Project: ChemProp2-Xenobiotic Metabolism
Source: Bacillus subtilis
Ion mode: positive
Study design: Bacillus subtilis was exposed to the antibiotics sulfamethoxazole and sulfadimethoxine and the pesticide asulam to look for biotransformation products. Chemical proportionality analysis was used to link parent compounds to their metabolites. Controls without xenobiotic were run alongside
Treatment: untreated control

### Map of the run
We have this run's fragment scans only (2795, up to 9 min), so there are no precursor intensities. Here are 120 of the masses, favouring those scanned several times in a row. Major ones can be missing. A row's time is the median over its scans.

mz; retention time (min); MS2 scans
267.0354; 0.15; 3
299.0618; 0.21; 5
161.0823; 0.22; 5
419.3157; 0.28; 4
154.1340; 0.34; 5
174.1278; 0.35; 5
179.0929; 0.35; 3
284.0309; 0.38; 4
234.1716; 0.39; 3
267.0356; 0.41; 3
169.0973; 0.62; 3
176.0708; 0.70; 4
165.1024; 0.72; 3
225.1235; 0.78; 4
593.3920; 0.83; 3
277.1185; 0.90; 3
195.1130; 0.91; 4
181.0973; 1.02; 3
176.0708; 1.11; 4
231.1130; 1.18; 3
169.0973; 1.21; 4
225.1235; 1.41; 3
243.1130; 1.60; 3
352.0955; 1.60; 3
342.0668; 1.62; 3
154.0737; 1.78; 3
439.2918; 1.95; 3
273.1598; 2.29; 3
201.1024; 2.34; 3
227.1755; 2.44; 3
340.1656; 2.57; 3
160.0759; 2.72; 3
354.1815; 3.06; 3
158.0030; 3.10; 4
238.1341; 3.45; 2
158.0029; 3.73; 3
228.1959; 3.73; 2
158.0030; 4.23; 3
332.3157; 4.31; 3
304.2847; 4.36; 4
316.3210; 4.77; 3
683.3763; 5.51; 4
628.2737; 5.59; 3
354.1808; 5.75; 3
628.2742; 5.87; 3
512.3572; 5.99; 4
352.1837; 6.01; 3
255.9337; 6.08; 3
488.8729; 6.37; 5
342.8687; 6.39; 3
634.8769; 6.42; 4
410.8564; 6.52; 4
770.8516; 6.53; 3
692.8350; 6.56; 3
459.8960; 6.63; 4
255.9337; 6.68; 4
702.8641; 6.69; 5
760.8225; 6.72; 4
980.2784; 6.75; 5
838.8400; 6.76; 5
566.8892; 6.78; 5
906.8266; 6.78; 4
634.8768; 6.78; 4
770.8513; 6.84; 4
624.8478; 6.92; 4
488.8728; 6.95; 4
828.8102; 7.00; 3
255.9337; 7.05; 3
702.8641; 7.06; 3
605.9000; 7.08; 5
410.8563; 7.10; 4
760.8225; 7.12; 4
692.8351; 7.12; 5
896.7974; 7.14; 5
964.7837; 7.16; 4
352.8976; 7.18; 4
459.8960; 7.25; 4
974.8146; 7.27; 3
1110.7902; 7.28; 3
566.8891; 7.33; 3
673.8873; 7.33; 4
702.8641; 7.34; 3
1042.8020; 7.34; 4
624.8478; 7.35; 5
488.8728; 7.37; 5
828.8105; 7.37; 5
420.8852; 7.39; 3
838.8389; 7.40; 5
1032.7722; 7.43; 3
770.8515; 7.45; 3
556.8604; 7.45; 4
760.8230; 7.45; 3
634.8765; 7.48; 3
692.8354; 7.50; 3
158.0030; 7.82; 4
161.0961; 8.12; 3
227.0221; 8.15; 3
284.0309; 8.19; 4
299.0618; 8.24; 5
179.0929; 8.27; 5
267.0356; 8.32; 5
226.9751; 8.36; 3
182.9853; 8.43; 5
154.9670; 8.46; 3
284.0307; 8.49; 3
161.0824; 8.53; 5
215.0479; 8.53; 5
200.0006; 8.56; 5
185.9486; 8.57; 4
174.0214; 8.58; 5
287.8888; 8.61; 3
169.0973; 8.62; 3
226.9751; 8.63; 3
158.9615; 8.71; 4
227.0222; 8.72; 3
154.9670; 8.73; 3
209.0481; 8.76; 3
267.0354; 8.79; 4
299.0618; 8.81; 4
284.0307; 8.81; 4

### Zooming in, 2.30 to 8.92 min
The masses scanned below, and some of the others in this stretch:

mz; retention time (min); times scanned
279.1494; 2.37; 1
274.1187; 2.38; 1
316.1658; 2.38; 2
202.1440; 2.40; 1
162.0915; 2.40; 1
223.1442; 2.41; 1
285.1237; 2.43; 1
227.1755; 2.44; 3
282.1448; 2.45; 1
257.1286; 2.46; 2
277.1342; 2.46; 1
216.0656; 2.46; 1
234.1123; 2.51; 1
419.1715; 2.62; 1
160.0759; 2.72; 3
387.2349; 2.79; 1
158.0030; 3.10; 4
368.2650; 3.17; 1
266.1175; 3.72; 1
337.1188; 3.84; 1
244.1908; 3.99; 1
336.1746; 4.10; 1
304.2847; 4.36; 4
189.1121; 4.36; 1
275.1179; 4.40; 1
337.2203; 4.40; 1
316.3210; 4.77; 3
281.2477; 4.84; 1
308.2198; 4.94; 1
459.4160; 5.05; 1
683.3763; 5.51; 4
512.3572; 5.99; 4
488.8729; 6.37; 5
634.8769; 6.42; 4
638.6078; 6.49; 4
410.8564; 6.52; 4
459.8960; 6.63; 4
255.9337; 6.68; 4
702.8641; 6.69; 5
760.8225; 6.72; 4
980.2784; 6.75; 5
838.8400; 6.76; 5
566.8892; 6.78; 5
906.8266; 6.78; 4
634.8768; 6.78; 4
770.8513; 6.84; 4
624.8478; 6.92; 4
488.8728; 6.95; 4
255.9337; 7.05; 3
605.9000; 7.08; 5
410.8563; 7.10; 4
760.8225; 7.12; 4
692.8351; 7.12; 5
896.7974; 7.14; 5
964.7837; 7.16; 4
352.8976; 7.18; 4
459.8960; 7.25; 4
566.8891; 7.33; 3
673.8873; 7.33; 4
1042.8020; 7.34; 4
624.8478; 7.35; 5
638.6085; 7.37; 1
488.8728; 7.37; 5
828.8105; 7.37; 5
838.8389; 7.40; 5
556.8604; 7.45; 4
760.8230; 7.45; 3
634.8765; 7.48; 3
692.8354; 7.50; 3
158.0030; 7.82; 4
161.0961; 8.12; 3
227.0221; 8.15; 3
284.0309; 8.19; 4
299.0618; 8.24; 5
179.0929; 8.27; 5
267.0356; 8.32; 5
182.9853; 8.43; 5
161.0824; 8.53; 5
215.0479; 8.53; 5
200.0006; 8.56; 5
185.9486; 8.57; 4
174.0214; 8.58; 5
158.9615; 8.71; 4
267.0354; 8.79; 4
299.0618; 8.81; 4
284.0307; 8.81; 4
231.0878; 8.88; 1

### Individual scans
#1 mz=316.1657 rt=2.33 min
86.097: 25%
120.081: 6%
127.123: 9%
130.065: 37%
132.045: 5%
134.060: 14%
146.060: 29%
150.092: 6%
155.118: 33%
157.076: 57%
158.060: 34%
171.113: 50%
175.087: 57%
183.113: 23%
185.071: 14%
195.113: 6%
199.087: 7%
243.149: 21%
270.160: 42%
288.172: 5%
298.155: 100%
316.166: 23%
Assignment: Level 2: C17H21N3O3 | [M+H]+ | CC(C)CC1NC(=O)C2CC3(O)c4ccccc4NC3N2C1=O No standard was run, so an isomer is possible.
Fragment ions:
- 86.097: C5H12N+
- 120.081: C8H10N+
- 127.123: C7H15N2+
- 130.065: C9H8N+
- 132.045: C8H6NO+
- 134.060: C8H8NO+
- 146.060: C9H8NO+
- 150.092: C9H12NO+
- 155.118: C8H15N2O+
- 157.076: C10H9N2+
- 158.060: C10H8NO+
- 171.113: C8H15N2O2+
- 175.087: C10H11N2O+
- 183.113: C9H15N2O2+
- 185.071: C11H9N2O+
- 195.113: C10H15N2O2+
- 243.149: C15H19N2O+ (C2H3NO2 lost)
- 270.160: C16H20N3O+ (CH2O2 lost)
- 288.172: C16H22N3O2+ (CO lost)
- 298.155: C17H20N3O2+ (H2O lost)
- 316.166: precursor

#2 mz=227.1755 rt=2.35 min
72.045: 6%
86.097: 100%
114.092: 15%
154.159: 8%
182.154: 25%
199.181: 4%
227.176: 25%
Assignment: The ion is C12H23N2O2+.
Fragment ions:
- 72.045: C3H6NO+
- 86.097: C5H12N+
- 114.092: C6H12NO+
- 154.159: C10H20N+ (C2H3NO2 lost)
- 182.154: C11H20NO+ (CH3NO lost)
- 199.181: C11H23N2O+ (CO lost)
- 227.176: precursor

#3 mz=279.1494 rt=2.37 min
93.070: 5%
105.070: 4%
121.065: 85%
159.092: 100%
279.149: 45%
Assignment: Likely formula C18H18N2O ([M+H]+, ion C18H19N2O+). Likely class: Quinolines and derivatives.
Fragment ions:
- 93.070: C7H9+
- 105.070: C8H9+
- 121.065: C8H9O+
- 159.092: C10H11N2+
- 279.149: precursor
Chance of each structure for C18H18N2O [M+H]+:
- 4-[2-(quinolin-2-ylmethylamino)ethyl]phenol, Oc1ccc(CCNCc2ccc3ccccc3n2)cc1 0.28
- 4-[2-[(2-methylquinolin-4-yl)amino]ethyl]phenol, Cc1cc(NCCc2ccc(O)cc2)c2ccccc2n1 0.21
- something else 0.51

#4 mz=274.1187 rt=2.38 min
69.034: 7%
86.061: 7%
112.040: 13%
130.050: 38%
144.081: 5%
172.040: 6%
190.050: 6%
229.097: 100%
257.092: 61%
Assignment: The ion is C14H16N3O3+.
Fragment ions:
- 69.034: C4H5O+
- 86.061: C4H8NO+
- 112.040: C5H6NO2+
- 130.050: C5H8NO3+
- 144.081: C10H10N+
- 172.040: C10H6NO2+
- 190.050: C10H8NO3+ (C4H8N2 lost)
- 229.097: C13H13N2O2+ (CH3NO lost)
- 257.092: C14H13N2O3+ (NH3 lost)

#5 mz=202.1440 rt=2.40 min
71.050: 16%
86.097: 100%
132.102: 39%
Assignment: Likely formula C10H19NO3 ([M+H]+, ion C10H20NO3+).
Fragment ions:
- 71.050: C4H7O+
- 86.097: C5H12N+
- 132.102: C6H14NO2+ (C4H6O lost)

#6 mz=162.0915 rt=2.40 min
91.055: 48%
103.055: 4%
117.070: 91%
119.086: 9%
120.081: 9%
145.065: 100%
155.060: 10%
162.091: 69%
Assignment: The ion is C10H12NO+.
Fragment ions:
- 91.055: C7H7+ (C3H5NO lost)
- 103.055: C8H7+ (C2H5NO lost)
- 117.070: C9H9+ (CH3NO lost)
- 119.086: C9H11+ (HNCO lost)
- 120.081: C8H10N+ (C2H2O lost)
- 145.065: C10H9O+ (NH3 lost)
- 162.091: precursor

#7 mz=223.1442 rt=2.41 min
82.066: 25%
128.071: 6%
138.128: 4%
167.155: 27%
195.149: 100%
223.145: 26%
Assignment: The ion is C12H19N2O2+.
Fragment ions:
- 82.066: C5H8N+
- 128.071: C6H10NO2+ (C6H9N lost)
- 138.128: C9H16N+ (C3H3NO2 lost)
- 167.155: C10H19N2+ (C2O2 lost)
- 195.149: C11H19N2O+ (CO lost)
- 223.145: precursor

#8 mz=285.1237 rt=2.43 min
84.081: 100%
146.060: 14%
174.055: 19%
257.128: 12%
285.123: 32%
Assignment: Likely formula C16H16N2O3 ([M+H]+, ion C16H17N2O3+).
Fragment ions:
- 84.081: C5H10N+
- 146.060: C9H8NO+
- 174.055: C10H8NO2+
- 257.128: C15H17N2O2+ (CO lost)
- 285.123: precursor

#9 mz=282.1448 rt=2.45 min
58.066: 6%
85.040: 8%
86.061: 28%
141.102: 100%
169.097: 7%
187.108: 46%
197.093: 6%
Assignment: Likely formula C13H19N3O4 ([M+H]+, ion C13H20N3O4+).
Fragment ions:
- 58.066: C3H8N+
- 85.040: C3H5N2O+
- 86.061: C4H8NO+
- 141.102: C7H13N2O+
- 169.097: C8H13N2O2+
- 187.108: C8H15N2O3+ (C5H5NO lost)
- 197.093: C9H13N2O3+ (C4H7NO lost)
Chance of each structure for C13H19N3O4 [M+H]+:
- CC(C)CC1NC(=O)N(CC(=O)N2CCCC2=O)C1=O (in silico) 0.16
- something else 0.84

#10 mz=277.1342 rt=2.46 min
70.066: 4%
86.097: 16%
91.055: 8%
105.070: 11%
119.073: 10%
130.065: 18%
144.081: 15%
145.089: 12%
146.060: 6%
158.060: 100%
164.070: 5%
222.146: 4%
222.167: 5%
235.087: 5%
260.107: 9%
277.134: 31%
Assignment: The ion is C18H17N2O+.
Fragment ions:
- 70.066: C4H8N+
- 91.055: C7H7+
- 105.070: C8H9+
- 119.073: C8H9N+•
- 130.065: C9H8N+
- 144.081: C10H10N+
- 145.089: C10H11N+•
- 146.060: C9H8NO+
- 158.060: C10H8NO+
- 235.087: C15H11N2O+ (C3H6 lost)
- 260.107: C18H14NO+ (NH3 lost)
- 277.134: precursor

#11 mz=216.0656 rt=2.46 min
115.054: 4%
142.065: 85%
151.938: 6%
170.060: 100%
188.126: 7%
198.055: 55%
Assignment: Likely formula C12H9NO3 ([M+H]+, ion C12H10NO3+).
Fragment ions:
- 115.054: C9H7+
- 142.065: C10H8N+ (C2H2O3 lost)
- 170.060: C11H8NO+ (CH2O2 lost)
- 198.055: C12H8NO2+ (H2O lost)

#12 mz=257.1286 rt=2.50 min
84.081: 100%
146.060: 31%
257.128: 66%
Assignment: The ion is C15H17N2O2+.
Fragment ions:
- 84.081: C5H10N+
- 146.060: C9H8NO+
- 257.128: precursor

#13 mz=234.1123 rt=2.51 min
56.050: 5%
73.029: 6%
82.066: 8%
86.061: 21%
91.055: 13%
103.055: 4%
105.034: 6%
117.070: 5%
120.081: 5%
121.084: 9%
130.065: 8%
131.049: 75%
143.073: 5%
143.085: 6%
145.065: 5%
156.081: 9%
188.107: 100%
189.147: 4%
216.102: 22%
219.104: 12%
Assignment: Likely formula C13H15NO3 ([M+H]+, ion C13H16NO3+).
Fragment ions:
- 56.050: C3H6N+
- 73.029: C3H5O2+
- 82.066: C5H8N+
- 86.061: C4H8NO+
- 91.055: C7H7+
- 103.055: C8H7+
- 105.034: C7H5O+
- 117.070: C9H9+
- 120.081: C8H10N+
- 130.065: C9H8N+
- 131.049: C9H7O+
- 143.085: C11H11+ (C2H5NO3 lost)
- 145.065: C10H9O+ (C3H7NO2 lost)
- 156.081: C11H10N+ (C2H6O3 lost)
- 188.107: C12H14NO+ (CH2O2 lost)
- 216.102: C13H14NO2+ (H2O lost)

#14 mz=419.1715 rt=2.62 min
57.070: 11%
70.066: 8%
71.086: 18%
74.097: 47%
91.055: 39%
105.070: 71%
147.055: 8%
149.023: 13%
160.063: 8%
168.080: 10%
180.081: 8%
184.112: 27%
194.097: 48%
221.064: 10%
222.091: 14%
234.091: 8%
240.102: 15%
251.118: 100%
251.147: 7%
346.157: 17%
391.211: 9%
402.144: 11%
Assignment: Formula candidates: C23H23N4O4+, score 0.79. The first would be C23H22N4O4 as [M+H]+. Assuming C23H23N4O4+: fragment formulas: 251.118 C16H15N2O+, 240.102 C15H14NO2+, 234.091 C16H12NO+, 194.097 C14H12N+, 184.112 C13H14N+, 180.081 C13H10N+, 168.080 C12H10N+, 149.023 C8H5O3+, 147.055 C8H7N2O+, 105.070 C8H9+, 91.055 C7H7+, 74.097 C4H12N+, 71.086 C5H11+, 70.066 C4H8N+, 57.070 C4H9+.

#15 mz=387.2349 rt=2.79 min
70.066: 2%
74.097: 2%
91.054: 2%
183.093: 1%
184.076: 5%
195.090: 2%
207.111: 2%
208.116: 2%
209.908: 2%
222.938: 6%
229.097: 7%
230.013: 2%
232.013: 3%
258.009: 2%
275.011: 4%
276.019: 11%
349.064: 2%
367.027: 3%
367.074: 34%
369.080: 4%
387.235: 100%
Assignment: Low-mass fragments fit 91.054 C7H7+, 70.066 C4H8N+.

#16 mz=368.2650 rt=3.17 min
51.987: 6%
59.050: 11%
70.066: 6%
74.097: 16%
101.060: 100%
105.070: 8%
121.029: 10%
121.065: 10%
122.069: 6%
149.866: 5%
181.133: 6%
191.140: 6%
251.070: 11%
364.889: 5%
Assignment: Likely formula C17H34O7 ([M+NH4]+, ion C17H38NO7+).
Fragment ions:
- 59.050: C3H7O+
- 101.060: C5H9O2+
- 105.070: C8H9+
- 121.029: C7H5O2+
- 121.065: C8H9O+

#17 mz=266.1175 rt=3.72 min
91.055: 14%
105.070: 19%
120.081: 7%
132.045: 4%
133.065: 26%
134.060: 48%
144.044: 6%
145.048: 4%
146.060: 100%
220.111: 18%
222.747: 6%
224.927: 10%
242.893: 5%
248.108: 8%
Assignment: The ion is C17H16NO2+.
Fragment ions:
- 91.055: C7H7+
- 105.070: C8H9+
- 120.081: C8H10N+
- 132.045: C8H6NO+
- 133.065: C9H9O+
- 134.060: C8H8NO+
- 144.044: C9H6NO+
- 146.060: C9H8NO+
- 248.108: C17H14NO+ (H2O lost)

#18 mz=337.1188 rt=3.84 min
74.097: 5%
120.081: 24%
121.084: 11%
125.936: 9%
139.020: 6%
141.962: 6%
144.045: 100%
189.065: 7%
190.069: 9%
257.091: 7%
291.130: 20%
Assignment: Low-mass fragments fit 120.081 C8H10N+, 74.097 C4H12N+.

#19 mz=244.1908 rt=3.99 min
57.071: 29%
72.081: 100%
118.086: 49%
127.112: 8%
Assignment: Likely formula C13H25NO3 ([M+H]+, ion C13H26NO3+). Likely class: Carboxylic acids and derivatives.
Fragment ions:
- 57.071: C4H9+
- 72.081: C4H10N+
- 118.086: C5H12NO2+
- 127.112: C8H15O+
Chance of each structure for C13H25NO3 [M+H]+:
- 2-(octanoylamino)pentanoic acid, CCCCCCCC(=O)NC(CCC)C(=O)O 0.43
- Val-C8:0, CCCCCCCC(=O)NC(C(=O)O)C(C)C 0.11
- something else 0.46

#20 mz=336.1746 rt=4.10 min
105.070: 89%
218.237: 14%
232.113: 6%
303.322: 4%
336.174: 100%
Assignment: Formula candidates: C25H22N+, score 0.50. Assuming C25H22N+: peaks explained: 232.113 C17H14N+, 105.070 C8H9+.

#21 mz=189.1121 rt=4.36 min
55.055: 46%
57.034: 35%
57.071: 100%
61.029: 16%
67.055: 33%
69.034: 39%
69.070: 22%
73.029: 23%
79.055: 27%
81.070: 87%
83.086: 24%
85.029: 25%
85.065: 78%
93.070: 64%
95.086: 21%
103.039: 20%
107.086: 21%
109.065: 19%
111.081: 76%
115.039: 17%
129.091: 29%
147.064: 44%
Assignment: The ion is C9H17O4+.
Fragment ions:
- 55.055: C4H7+
- 57.034: C3H5O+
- 57.071: C4H9+
- 61.029: C2H5O2+
- 67.055: C5H7+
- 69.034: C4H5O+
- 69.070: C5H9+
- 73.029: C3H5O2+
- 79.055: C6H7+
- 81.070: C6H9+
- 83.086: C6H11+
- 85.029: C4H5O2+
- 85.065: C5H9O+
- 93.070: C7H9+
- 95.086: C7H11+ (C2H6O4 lost)
- 103.039: C4H7O3+ (C5H10O lost)
- 107.086: C8H11+
- 109.065: C7H9O+
- 111.081: C7H11O+ (C2H6O3 lost)
- 115.039: C5H7O3+ (C4H10O lost)
- 129.091: C7H13O2+ (C2H4O2 lost)

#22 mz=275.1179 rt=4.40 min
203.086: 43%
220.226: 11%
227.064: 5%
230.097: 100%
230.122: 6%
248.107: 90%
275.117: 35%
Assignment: C18H15N2O+ fits the precursor's mass; [M+H]+ of C18H14N2O. Structure not assigned.
Fragment ions:
- 203.086: C16H11+ (C2H4N2O lost)
- 230.097: C17H12N+ (CH3NO lost)
- 248.107: C17H14NO+ (HCN lost)
- 275.117: precursor

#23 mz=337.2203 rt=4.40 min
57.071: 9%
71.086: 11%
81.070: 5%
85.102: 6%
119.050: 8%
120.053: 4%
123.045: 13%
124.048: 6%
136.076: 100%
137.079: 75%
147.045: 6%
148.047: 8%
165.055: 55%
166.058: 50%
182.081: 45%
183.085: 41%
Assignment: [M+H]+ of C19H29NO4, probably C10:0 N-Acyl Tyrosine, CCCCCCCCCC(=O)NC(Cc1ccc(O)cc1)C(=O)O. Likely class: Carboxylic acids and derivatives. What was isolated is the M+1 isotope of that ion.

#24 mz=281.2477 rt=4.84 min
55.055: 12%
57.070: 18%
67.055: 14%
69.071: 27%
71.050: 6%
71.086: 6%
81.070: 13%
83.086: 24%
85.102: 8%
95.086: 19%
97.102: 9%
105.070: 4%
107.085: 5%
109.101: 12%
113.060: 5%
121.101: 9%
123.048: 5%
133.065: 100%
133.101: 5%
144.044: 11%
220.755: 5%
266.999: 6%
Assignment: The ion is C18H33O2+.
Fragment ions:
- 55.055: C4H7+
- 57.070: C4H9+
- 67.055: C5H7+
- 69.071: C5H9+
- 71.050: C4H7O+
- 71.086: C5H11+
- 81.070: C6H9+
- 83.086: C6H11+
- 85.102: C6H13+
- 95.086: C7H11+
- 97.102: C7H13+
- 105.070: C8H9+
- 107.085: C8H11+
- 109.101: C8H13+
- 113.060: C6H9O2+
- 121.101: C9H13+
- 133.101: C10H13+
Chance of each structure for C18H32O2 [M+H]+:
- 2-tridecyl-2,3-dihydropyran-6-one, CCCCCCCCCCCCCC1CC=CC(=O)O1 0.06
- 2-tetradecyl-2H-furan-5-one, CCCCCCCCCCCCCCC1C=CC(=O)O1 0.05
- something else 0.89

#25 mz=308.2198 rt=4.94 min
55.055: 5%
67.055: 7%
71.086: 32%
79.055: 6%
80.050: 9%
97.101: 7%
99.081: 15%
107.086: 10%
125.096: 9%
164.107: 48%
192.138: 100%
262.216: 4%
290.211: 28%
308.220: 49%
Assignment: The ion is C16H31NNaO3+. This ion alone may not settle the call.

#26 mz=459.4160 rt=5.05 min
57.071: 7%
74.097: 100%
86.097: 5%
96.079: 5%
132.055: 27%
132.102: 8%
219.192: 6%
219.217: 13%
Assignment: Low-mass fragments fit 132.102 C6H14NO2+, 74.097 C4H12N+. Formula candidates: C26H55N2O4+, score 0.24.

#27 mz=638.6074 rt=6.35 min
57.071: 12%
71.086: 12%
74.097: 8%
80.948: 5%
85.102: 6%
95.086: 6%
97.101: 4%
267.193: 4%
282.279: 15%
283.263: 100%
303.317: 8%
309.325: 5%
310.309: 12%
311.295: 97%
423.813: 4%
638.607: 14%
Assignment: The ion is C40H80NO4+.
Fragment ions:
- 57.071: C4H9+
- 71.086: C5H11+
- 85.102: C6H13+
- 95.086: C7H11+
- 97.101: C7H13+
- 282.279: C18H36NO+
- 283.263: C18H35O2+
- 311.295: C20H39O2+
- 638.607: precursor

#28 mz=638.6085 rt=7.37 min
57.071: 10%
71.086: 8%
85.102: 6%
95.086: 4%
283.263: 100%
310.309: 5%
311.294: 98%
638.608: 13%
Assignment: The ion is C40H80NO4+.
Fragment ions:
- 57.071: C4H9+
- 71.086: C5H11+
- 85.102: C6H13+
- 95.086: C7H11+
- 283.263: C18H35O2+
- 311.294: C20H39O2+
- 638.608: precursor

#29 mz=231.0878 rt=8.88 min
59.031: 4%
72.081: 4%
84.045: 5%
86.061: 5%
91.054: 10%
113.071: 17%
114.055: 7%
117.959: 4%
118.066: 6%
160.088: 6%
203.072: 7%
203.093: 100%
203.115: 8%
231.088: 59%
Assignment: The ion is C11H11N4O2+.
Fragment ions:
- 84.045: C4H6NO+
- 91.054: C7H7+
- 114.055: C5H8NO2+
- 118.066: C8H8N+
- 160.088: C9H10N3+ (C2HNO2 lost)
- 203.093: C10H11N4O+ (CO lost)
- 231.088: precursor

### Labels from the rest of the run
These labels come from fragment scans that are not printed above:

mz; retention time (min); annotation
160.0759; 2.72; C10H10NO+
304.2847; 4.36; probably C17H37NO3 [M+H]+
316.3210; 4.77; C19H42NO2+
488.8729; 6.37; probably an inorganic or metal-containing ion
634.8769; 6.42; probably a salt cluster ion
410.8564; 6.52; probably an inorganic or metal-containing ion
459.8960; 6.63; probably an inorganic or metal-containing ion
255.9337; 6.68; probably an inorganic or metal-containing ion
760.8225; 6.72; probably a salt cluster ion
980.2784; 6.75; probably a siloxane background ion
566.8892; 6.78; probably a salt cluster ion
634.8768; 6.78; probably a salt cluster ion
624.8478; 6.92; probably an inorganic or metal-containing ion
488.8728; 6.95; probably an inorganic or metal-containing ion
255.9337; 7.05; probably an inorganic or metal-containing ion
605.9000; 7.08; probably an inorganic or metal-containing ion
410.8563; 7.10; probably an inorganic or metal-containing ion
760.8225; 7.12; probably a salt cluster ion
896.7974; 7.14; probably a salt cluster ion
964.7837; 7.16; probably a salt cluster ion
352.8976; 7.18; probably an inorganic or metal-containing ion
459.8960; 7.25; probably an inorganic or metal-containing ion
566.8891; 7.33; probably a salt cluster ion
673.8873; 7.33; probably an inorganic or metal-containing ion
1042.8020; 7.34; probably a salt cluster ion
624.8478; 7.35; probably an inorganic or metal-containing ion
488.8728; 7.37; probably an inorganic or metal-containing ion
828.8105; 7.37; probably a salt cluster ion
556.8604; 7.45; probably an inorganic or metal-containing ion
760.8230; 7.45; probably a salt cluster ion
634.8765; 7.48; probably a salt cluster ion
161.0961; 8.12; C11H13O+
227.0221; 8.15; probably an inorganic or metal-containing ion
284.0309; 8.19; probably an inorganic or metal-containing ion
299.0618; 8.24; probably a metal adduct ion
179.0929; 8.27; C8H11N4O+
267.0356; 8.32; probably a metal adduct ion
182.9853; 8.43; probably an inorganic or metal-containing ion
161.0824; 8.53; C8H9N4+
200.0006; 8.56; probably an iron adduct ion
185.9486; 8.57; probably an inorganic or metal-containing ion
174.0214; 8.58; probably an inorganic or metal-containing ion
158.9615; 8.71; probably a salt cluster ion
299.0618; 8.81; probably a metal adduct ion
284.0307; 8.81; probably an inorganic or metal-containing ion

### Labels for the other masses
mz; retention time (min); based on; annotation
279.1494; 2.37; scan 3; probably C18H18N2O [M+H]+
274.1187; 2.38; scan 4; C14H16N3O3+
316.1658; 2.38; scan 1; putatively CC(C)CC1NC(=O)C2CC3(O)c4ccccc4NC3N2C1=O or an isomer, C17H21N3O3 [M+H]+
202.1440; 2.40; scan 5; probably C10H19NO3 [M+H]+
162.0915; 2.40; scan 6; C10H12NO+
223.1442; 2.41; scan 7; C12H19N2O2+
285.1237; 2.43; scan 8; probably C16H16N2O3 [M+H]+
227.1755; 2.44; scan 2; C12H23N2O2+
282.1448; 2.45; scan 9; probably C13H19N3O4 [M+H]+
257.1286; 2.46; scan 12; C15H17N2O2+
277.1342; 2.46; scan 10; C18H17N2O+
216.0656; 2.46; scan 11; probably C12H9NO3 [M+H]+
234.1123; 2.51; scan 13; probably C13H15NO3 [M+H]+
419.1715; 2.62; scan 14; unknown
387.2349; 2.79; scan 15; unknown
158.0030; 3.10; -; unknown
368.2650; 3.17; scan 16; probably C17H34O7 [M+NH4]+
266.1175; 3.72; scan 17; C17H16NO2+
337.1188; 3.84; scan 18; unknown
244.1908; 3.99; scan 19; probably C13H25NO3 [M+H]+
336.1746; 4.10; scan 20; unknown
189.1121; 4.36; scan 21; C9H17O4+
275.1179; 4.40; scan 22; probably C18H14N2O [M+H]+
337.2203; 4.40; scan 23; perhaps an isotope peak of C19H30NO4+
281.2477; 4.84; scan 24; C18H33O2+
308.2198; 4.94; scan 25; probably C16H31NNaO3+
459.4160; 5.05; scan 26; unknown
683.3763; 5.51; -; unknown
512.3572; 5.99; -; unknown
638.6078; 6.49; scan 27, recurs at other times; C40H80NO4+ (perhaps background, or a peak's tail)
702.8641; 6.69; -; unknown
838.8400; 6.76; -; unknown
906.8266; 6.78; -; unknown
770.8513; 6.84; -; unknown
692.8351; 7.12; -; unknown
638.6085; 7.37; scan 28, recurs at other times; C40H80NO4+ (perhaps background, or a peak's tail)
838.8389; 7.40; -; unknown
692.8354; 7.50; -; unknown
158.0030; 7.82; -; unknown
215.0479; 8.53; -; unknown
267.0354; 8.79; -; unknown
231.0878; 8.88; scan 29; C11H11N4O2+